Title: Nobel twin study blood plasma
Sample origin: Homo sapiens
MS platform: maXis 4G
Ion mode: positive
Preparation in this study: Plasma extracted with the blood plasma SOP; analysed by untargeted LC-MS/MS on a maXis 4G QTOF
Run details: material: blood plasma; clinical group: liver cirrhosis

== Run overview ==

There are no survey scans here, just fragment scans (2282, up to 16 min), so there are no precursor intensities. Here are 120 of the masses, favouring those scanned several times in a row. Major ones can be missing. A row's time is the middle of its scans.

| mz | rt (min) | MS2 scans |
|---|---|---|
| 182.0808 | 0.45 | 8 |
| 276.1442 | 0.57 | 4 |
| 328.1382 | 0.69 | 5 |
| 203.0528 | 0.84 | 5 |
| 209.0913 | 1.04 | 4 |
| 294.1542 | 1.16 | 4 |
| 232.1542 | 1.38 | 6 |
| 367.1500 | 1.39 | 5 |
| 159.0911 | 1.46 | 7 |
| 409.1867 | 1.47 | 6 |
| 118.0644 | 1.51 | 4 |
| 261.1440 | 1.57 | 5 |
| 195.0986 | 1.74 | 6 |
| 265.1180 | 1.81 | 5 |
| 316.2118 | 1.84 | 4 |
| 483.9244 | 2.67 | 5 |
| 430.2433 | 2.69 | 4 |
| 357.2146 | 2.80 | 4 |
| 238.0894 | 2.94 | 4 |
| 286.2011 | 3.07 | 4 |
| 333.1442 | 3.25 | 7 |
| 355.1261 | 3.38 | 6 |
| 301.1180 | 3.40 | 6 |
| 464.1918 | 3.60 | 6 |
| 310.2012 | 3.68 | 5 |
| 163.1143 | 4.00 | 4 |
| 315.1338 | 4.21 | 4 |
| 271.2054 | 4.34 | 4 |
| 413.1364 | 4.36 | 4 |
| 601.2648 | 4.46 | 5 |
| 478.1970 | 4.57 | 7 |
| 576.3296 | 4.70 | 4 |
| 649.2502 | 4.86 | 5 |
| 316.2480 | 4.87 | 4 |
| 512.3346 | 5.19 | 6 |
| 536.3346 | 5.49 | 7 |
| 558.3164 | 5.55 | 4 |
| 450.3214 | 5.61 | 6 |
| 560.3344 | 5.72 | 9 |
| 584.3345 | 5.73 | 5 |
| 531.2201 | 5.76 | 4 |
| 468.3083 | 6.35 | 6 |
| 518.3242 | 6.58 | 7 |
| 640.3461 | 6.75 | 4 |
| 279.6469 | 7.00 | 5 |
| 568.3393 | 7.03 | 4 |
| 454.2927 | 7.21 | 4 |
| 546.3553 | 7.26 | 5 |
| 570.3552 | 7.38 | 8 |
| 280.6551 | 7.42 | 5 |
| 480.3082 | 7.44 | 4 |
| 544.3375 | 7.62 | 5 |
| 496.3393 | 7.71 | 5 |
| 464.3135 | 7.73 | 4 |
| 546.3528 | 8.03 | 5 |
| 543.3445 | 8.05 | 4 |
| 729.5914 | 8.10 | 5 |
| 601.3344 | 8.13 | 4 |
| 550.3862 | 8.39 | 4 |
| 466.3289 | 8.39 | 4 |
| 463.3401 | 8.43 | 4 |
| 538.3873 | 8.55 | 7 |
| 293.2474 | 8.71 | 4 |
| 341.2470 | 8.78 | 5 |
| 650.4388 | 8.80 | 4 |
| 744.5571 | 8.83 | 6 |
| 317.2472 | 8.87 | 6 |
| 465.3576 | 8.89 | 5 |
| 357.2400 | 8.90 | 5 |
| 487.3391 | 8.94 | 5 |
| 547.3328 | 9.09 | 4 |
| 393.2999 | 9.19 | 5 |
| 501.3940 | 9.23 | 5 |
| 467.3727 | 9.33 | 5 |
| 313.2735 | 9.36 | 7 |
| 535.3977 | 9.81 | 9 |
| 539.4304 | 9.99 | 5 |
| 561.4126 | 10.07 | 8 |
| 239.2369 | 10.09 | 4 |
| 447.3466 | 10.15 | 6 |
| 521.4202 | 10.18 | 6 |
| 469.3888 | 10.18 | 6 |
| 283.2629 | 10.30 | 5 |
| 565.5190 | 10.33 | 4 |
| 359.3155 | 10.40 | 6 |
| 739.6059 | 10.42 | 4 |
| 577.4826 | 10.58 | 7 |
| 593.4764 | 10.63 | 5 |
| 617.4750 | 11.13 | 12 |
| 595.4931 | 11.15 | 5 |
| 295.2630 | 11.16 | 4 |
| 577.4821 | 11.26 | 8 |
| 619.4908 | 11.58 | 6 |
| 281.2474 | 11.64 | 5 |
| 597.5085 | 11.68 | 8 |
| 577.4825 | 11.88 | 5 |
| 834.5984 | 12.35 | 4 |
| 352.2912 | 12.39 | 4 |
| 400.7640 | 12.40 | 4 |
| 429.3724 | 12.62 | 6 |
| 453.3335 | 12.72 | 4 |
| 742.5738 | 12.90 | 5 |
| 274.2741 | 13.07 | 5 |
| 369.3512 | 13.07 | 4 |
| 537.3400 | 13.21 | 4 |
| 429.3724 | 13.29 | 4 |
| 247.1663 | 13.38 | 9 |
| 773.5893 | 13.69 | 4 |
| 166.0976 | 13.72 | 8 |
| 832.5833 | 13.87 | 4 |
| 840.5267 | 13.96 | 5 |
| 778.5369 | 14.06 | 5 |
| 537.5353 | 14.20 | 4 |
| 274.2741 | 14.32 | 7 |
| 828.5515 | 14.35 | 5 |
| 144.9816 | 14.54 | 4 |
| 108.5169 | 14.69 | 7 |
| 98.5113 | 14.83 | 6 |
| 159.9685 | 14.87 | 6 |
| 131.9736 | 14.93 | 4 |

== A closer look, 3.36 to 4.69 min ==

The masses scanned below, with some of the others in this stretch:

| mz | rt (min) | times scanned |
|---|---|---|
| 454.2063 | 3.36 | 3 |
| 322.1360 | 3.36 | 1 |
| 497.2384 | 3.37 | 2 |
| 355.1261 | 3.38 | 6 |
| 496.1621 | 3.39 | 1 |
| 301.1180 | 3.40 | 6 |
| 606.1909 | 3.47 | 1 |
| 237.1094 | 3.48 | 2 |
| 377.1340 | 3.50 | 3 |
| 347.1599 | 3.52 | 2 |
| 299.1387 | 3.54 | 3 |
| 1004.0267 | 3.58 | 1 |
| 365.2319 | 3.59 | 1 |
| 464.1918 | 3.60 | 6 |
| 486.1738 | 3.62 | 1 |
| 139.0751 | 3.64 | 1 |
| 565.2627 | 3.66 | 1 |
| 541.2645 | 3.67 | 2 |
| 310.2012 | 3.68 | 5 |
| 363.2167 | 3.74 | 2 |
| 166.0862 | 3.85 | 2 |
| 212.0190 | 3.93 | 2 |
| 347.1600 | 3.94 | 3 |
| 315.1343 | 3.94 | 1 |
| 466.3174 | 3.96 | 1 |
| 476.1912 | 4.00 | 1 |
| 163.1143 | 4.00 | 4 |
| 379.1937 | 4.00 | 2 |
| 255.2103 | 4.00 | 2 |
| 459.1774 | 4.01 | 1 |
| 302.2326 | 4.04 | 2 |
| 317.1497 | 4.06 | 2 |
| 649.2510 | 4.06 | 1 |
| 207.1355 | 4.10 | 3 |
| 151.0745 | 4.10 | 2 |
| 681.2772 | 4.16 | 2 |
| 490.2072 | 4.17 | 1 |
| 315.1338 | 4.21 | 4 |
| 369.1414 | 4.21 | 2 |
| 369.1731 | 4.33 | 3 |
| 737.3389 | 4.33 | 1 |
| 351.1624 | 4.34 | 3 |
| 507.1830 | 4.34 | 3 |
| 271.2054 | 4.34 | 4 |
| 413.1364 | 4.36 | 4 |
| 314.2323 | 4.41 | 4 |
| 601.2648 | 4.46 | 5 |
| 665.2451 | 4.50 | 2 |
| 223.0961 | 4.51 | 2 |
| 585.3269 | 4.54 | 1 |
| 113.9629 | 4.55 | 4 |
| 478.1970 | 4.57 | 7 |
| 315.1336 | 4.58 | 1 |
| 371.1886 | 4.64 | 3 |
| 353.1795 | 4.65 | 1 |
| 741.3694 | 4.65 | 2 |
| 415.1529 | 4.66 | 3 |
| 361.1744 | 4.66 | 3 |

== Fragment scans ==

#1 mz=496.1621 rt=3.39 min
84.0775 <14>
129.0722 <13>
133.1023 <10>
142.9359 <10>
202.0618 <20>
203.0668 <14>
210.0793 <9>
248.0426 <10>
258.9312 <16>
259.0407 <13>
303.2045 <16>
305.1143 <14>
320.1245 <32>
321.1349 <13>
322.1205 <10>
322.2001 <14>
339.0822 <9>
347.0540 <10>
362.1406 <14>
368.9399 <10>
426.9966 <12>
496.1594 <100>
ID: No confident match or formula.

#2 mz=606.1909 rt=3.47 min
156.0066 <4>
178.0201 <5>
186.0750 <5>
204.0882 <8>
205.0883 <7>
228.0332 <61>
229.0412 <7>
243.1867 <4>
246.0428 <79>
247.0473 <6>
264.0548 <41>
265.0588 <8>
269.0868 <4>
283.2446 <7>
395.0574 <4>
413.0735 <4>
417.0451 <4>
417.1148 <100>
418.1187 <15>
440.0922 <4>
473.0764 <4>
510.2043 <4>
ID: No confident match or formula.

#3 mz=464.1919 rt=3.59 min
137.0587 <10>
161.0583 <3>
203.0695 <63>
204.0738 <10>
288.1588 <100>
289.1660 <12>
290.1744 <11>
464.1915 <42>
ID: Ion C23H30NO9+, likely [M+H]+ of C23H29NO9; structure open. Confidence 0.95. Likely class: Organooxygen compounds.
Ranked candidates for C23H29NO9 [M+H]+:
  COc1cc(C=CC=CC(=O)N2CCCCC2)ccc1OC1OC(C(=O)O)C(O)C(O)C1O (in silico) (0.21)
  COc1ccc(C=CC=CC(=O)N2CCCCC2)cc1OC1OC(C(=O)O)C(O)C(O)C1O (in silico) (0.03)
  other (0.76)

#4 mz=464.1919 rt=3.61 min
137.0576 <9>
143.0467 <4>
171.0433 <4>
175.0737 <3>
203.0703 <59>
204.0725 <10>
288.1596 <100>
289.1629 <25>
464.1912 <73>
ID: Ion C23H30NO9+, likely [M+H]+ of C23H29NO9; structure open. Confidence 0.96. Likely class: Organooxygen compounds.
Ranked candidates for C23H29NO9 [M+H]+:
  COc1cc(C=CC=CC(=O)N2CCCCC2)ccc1OC1OC(C(=O)O)C(O)C(O)C1O (in silico) (0.20)
  other (0.80)

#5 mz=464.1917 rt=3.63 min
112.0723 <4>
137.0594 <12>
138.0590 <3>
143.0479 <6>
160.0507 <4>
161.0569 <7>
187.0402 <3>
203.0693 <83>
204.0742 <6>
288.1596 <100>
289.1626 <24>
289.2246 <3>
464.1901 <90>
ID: Ion C23H30NO9+, likely [M+H]+ of C23H29NO9; structure open. Confidence 0.95. Likely class: Organooxygen compounds.
Ranked candidates for C23H29NO9 [M+H]+:
  COc1cc(C=CC=CC(=O)N2CCCCC2)ccc1OC1OC(C(=O)O)C(O)C(O)C1O (in silico) (0.21)
  COc1ccc(C=CC=CC(=O)N2CCCCC2)cc1OC1OC(C(=O)O)C(O)C(O)C1O (in silico) (0.03)
  other (0.76)

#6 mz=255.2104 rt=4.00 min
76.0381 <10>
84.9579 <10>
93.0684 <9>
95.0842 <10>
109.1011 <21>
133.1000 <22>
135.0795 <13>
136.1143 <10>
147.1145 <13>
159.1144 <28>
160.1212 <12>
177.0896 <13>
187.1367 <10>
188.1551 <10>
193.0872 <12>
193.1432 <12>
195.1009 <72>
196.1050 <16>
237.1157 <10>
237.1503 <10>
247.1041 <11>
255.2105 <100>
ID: Best ion formula, uncertain: C19H27+. Possibly formed in the source. Much of the strong signal is not assigned to this ion.

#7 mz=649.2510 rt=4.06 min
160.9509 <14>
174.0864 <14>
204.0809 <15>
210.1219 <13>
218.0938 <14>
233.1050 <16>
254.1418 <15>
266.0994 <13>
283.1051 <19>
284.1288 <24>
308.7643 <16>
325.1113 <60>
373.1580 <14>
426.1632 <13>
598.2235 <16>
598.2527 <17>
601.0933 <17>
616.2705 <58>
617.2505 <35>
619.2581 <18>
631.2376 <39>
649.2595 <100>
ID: Neutral losses: H2O to 631.2376. Low-mass fragments fit 174.0864 C6H12N3O3+.

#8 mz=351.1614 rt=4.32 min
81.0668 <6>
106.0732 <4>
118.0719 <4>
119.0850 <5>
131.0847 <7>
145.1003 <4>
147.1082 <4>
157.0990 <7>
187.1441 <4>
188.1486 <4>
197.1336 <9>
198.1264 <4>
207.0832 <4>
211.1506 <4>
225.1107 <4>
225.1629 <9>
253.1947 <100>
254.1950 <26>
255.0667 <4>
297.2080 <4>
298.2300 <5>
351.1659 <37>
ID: Best ion formula, uncertain: C19H27O4S+. Confidence 0.86.
Ranked candidates for C19H28O5S [M+H-H2O]+:
  dehydroepiandrosterone sulfate, CC12CCC3C(CC=C4CC(OS(=O)(=O)O)CCC43C)C1CCC2=O (0.10)
  other (0.90)

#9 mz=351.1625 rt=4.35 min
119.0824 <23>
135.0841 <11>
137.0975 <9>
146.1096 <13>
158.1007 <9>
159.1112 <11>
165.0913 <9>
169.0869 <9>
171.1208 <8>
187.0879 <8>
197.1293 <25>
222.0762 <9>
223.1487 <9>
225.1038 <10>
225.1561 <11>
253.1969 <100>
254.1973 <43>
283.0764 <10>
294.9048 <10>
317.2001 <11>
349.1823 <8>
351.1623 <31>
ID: Best ion formula, uncertain: C19H27O4S+.

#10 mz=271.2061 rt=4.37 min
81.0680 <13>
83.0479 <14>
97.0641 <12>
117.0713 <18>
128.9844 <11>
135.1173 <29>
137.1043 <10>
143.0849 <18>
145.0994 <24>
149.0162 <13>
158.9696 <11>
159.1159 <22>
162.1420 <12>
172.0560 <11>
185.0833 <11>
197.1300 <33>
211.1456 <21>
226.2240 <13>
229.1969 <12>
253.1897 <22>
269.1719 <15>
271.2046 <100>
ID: Best ion formula, uncertain: C19H27O+.

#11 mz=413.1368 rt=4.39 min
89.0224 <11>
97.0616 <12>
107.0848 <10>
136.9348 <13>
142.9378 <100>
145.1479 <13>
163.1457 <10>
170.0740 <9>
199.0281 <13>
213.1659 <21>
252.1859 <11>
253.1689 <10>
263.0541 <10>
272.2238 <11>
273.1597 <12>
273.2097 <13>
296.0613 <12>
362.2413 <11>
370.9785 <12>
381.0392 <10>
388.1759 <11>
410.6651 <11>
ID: Low-mass fragments fit 107.0848 C8H11+, 89.0224 C3H5O3+.

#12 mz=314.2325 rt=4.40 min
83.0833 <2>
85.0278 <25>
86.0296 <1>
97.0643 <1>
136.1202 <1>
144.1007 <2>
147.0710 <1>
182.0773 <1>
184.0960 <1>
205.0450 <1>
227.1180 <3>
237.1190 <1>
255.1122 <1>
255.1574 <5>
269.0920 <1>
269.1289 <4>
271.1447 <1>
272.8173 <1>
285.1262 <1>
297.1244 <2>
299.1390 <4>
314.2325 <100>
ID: acylcarnitine; CAR 10:1; C17H31NO4; [M+H]+.

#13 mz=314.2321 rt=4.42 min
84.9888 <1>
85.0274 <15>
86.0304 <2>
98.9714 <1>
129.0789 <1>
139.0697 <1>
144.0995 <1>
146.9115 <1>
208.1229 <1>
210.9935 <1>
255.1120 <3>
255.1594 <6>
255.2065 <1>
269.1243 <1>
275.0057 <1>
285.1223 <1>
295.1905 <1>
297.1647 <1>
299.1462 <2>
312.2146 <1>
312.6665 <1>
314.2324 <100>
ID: The ion is C17H32NO4+. Confidence 1.00. Likely class: Fatty Acyls.

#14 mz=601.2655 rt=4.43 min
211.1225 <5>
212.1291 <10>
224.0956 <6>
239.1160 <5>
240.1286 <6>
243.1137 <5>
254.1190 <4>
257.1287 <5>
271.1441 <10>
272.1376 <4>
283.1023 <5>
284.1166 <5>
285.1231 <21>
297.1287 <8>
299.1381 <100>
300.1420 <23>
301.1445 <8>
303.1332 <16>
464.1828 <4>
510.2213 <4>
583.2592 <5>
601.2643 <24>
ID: Ion C33H37N4O7+, likely [M+H]+ of C33H36N4O7; structure open. Confidence 0.86. Likely class: Tetrapyrroles and derivatives.
Ranked candidates for C33H36N4O7 [M+H]+:
  C=CC1=C(C)C(=Cc2[nH]c(Cc3[nH]c(C=C4NC(=O)C(C)=C4C=C)c(C)c3CCC(=O)O)c(CCC(=O)O)c2C)N(O)C1=O (0.11)
  C=CC1=C(C)C(=Cc2[nH]c(Cc3[nH]c(C=C4NC(=O)C(C)=C4C4CO4)c(C)c3CCC(=O)O)c(CCC(=O)O)c2C)NC1=O (in silico) (0.05)
  C=CC1=C(C)C(=Cc2[nH]c(Cc3[nH]c(C4OC45NC(=O)C(C)=C5C=C)c(C)c3CCC(=O)O)c(CCC(=O)O)c2C)NC1=O (0.05)
  other (0.79)

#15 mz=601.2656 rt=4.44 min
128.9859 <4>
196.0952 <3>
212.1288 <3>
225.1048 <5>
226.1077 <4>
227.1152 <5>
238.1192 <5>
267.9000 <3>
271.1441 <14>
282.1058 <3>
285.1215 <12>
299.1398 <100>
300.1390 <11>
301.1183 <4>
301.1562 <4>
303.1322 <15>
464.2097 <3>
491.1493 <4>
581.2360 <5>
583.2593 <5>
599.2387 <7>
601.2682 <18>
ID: Best ion formula, uncertain: C33H37N4O7+. Confidence 0.77. Likely class: Tetrapyrroles and derivatives.
Ranked candidates for C33H36N4O7 [M+H]+:
  C=CC1=C(C)C(=Cc2[nH]c(Cc3[nH]c(C=C4NC(=O)C(C)=C4C=C)c(C)c3CCC(=O)O)c(CCC(=O)O)c2C)[NH+]([O-])C1=O (0.09)
  C=CC1=C(C)C(=Cc2[nH]c(CC3=C(CCC(=O)O)C4(C)OC5(C=C4N3)NC(=O)C(C)=C5C=C)c(CCC(=O)O)c2C)NC1=O (0.04)
  C=CC1=C(C)C(=Cc2[nH]c(Cc3[nH]c(C=C4NC(=O)C(C)=C4C=C)c(C)c3CCC(=O)O)c(CCC(=O)O)c2C)N(O)C1=O (0.03)
  other (0.84)

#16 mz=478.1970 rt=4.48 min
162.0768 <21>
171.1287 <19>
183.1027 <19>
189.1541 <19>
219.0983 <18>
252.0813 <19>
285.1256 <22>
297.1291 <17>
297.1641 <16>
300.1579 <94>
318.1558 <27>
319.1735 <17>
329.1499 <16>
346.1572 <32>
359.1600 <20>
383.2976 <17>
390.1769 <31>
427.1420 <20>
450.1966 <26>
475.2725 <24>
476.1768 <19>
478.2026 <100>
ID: Low-mass fragments fit 162.0768 C7H8N5+.

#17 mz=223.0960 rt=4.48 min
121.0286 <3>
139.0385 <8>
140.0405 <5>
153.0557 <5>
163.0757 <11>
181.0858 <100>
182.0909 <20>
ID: Neutral losses: C2H2O to 181.0858. The ion is C12H15O4+. A better scan would help confirm this. Confidence 0.98.

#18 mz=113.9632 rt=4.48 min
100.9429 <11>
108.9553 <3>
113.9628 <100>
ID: Probably not a sample metabolite as such: iron adduct ion, FeC2H4NO+. A better scan would help confirm this. Confidence 0.94.

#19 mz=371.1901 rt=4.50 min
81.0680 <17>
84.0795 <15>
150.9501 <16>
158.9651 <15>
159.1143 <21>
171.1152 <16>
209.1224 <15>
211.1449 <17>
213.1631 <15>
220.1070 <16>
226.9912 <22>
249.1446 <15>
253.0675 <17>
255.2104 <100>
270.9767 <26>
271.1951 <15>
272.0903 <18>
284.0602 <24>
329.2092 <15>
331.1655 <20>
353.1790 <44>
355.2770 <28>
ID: Neutral losses: H2O to 353.1790.

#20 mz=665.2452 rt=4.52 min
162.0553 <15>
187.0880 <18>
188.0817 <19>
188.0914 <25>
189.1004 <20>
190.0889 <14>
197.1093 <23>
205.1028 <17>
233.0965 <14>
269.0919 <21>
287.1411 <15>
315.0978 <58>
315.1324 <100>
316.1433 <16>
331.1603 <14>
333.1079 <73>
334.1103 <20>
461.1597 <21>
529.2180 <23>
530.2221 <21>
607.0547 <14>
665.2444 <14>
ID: C32H32F3N8O5+ fits the precursor's mass; [M+H]+ of C32H31F3N8O5. Structure not assigned.

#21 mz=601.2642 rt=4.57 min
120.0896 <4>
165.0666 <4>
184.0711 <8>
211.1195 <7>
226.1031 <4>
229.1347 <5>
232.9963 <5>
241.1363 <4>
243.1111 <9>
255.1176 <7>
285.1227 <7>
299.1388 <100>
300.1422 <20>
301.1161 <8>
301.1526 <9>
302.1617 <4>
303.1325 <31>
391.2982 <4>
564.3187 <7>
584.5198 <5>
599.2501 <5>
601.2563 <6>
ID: Best ion formula, uncertain: C33H37N4O7+. Confidence 0.75. Likely class: Tetrapyrroles and derivatives.

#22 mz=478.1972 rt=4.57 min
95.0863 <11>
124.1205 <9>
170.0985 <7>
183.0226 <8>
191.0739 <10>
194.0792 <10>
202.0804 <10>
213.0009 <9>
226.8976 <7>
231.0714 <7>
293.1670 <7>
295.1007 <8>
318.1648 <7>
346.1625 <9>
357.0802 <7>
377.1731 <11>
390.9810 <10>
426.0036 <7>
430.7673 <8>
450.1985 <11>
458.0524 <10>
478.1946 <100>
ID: Best ion formula, uncertain: C26H28N3O6+.

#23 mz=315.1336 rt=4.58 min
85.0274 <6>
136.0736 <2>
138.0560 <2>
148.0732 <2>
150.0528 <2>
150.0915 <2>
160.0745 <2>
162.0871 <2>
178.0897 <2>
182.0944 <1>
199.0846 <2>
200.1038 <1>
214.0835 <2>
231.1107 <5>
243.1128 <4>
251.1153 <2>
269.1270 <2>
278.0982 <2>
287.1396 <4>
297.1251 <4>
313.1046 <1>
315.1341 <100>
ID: Neutral losses: CH2O2 to 269.1270. Ion C17H19N2O4+, likely [M+H]+ of C17H18N2O4; structure open.

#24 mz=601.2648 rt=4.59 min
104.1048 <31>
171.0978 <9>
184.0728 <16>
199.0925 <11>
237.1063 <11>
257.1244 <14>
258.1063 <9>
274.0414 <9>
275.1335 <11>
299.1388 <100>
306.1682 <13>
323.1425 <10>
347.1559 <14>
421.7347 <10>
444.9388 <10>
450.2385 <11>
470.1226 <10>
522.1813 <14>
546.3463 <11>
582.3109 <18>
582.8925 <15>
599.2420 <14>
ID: Best ion formula, uncertain: C33H37N4O7+. A better scan would help confirm this. Confidence 0.70.

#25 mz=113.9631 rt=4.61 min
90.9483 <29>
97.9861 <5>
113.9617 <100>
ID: Probably not a sample metabolite as such: iron adduct ion, FeC2H4NO+. A better scan would help confirm this. Confidence 0.94.

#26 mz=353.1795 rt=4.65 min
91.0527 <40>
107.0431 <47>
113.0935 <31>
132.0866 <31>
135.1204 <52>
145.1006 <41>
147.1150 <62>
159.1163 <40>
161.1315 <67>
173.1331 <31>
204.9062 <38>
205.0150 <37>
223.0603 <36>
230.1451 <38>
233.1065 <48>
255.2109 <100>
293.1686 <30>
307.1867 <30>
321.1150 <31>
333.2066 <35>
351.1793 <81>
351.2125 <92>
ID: Low-mass fragments fit 159.1163 C12H15+, 145.1006 C11H13+.

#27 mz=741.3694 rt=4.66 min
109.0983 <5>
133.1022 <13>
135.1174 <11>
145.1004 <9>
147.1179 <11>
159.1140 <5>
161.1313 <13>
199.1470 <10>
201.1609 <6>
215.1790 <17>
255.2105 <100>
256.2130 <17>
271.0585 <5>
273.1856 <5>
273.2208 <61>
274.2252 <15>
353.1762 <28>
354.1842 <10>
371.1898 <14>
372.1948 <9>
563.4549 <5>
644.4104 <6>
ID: Ion C38H61O10S2+, likely [2M+H]+ of C19H30O5S; structure open. Confidence 0.87. Likely class: Steroids and steroid derivatives. This ion alone may not settle the call.

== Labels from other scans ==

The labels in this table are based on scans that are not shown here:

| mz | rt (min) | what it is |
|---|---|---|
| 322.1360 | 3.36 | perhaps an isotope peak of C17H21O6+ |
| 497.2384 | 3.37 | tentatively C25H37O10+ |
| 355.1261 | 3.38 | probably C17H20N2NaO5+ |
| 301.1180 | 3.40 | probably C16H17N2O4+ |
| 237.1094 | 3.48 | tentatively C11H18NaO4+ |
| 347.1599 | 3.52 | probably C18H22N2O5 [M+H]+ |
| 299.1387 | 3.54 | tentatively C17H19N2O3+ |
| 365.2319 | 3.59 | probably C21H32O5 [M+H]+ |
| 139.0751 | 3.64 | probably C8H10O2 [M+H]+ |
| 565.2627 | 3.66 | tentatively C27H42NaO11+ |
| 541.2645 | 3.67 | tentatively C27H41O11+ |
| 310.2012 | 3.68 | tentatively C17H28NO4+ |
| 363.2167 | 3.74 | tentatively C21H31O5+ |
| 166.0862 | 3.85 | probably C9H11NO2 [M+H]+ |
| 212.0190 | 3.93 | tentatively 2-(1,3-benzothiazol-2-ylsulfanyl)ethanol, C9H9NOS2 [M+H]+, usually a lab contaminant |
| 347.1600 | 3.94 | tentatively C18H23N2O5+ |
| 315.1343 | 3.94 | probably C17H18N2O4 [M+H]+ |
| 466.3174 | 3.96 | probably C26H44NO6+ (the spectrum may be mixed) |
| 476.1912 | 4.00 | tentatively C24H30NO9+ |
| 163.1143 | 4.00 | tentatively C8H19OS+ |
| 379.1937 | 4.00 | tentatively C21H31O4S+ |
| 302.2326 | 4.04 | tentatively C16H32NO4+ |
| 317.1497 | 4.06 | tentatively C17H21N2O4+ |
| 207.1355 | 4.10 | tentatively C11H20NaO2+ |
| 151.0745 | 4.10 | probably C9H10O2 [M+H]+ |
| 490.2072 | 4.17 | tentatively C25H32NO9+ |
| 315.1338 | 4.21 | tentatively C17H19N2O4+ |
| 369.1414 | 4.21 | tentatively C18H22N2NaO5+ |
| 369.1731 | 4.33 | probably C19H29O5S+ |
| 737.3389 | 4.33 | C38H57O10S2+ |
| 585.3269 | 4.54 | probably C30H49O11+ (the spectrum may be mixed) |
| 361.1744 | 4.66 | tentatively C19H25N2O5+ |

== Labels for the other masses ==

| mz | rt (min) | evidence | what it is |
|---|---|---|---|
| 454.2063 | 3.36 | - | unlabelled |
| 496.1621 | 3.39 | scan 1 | unlabelled |
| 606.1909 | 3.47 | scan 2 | unlabelled |
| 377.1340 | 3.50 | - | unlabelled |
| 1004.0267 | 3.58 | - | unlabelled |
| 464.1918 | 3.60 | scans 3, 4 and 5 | probably C23H29NO9 [M+H]+ |
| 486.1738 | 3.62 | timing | probably [M+Na]+ of the molecule that gives 464.1918 (C23H29NO9) |
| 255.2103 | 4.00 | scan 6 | tentatively C19H27+ (the spectrum may be mixed) |
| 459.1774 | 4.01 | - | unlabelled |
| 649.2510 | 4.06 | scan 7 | unlabelled |
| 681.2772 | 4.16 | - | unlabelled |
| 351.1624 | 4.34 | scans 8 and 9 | tentatively C19H27O4S+ |
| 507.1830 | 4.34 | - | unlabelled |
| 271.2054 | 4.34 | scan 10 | tentatively C19H27O+ |
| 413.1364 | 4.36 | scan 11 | unlabelled |
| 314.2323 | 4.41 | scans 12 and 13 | CAR 10:1, C17H31NO4 [M+H]+ |
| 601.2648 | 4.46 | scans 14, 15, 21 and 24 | probably C33H36N4O7 [M+H]+ |
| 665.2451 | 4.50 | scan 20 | probably C32H31F3N8O5 [M+H]+ |
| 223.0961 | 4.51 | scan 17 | probably C12H15O4+ |
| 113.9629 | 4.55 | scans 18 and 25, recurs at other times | probably an iron adduct ion (perhaps background, or a peak's tail) |
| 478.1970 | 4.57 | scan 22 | tentatively C26H28N3O6+ |
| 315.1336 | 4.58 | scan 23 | probably C17H18N2O4 [M+H]+ |
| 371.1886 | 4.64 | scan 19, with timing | probably [M+H]+ of the molecule that gives 741.3694 (C19H30O5S) |
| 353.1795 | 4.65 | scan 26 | unlabelled |
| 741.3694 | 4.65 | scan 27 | probably C19H30O5S [2M+H]+ |
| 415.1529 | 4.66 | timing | probably [M+2Na-H]+ of the molecule that gives 741.3694 (C19H30O5S) |

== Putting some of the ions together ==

- At 3.60 min, 2 masses probably come from one molecule, C23H29NO9: 464.1918 [M+H]+ and 486.1738 [M+Na]+.
- At 4.65 min, 3 masses probably come from one molecule, C19H30O5S: 741.3694 [2M+H]+, 371.1886 [M+H]+ and 415.1529 [M+2Na-H]+.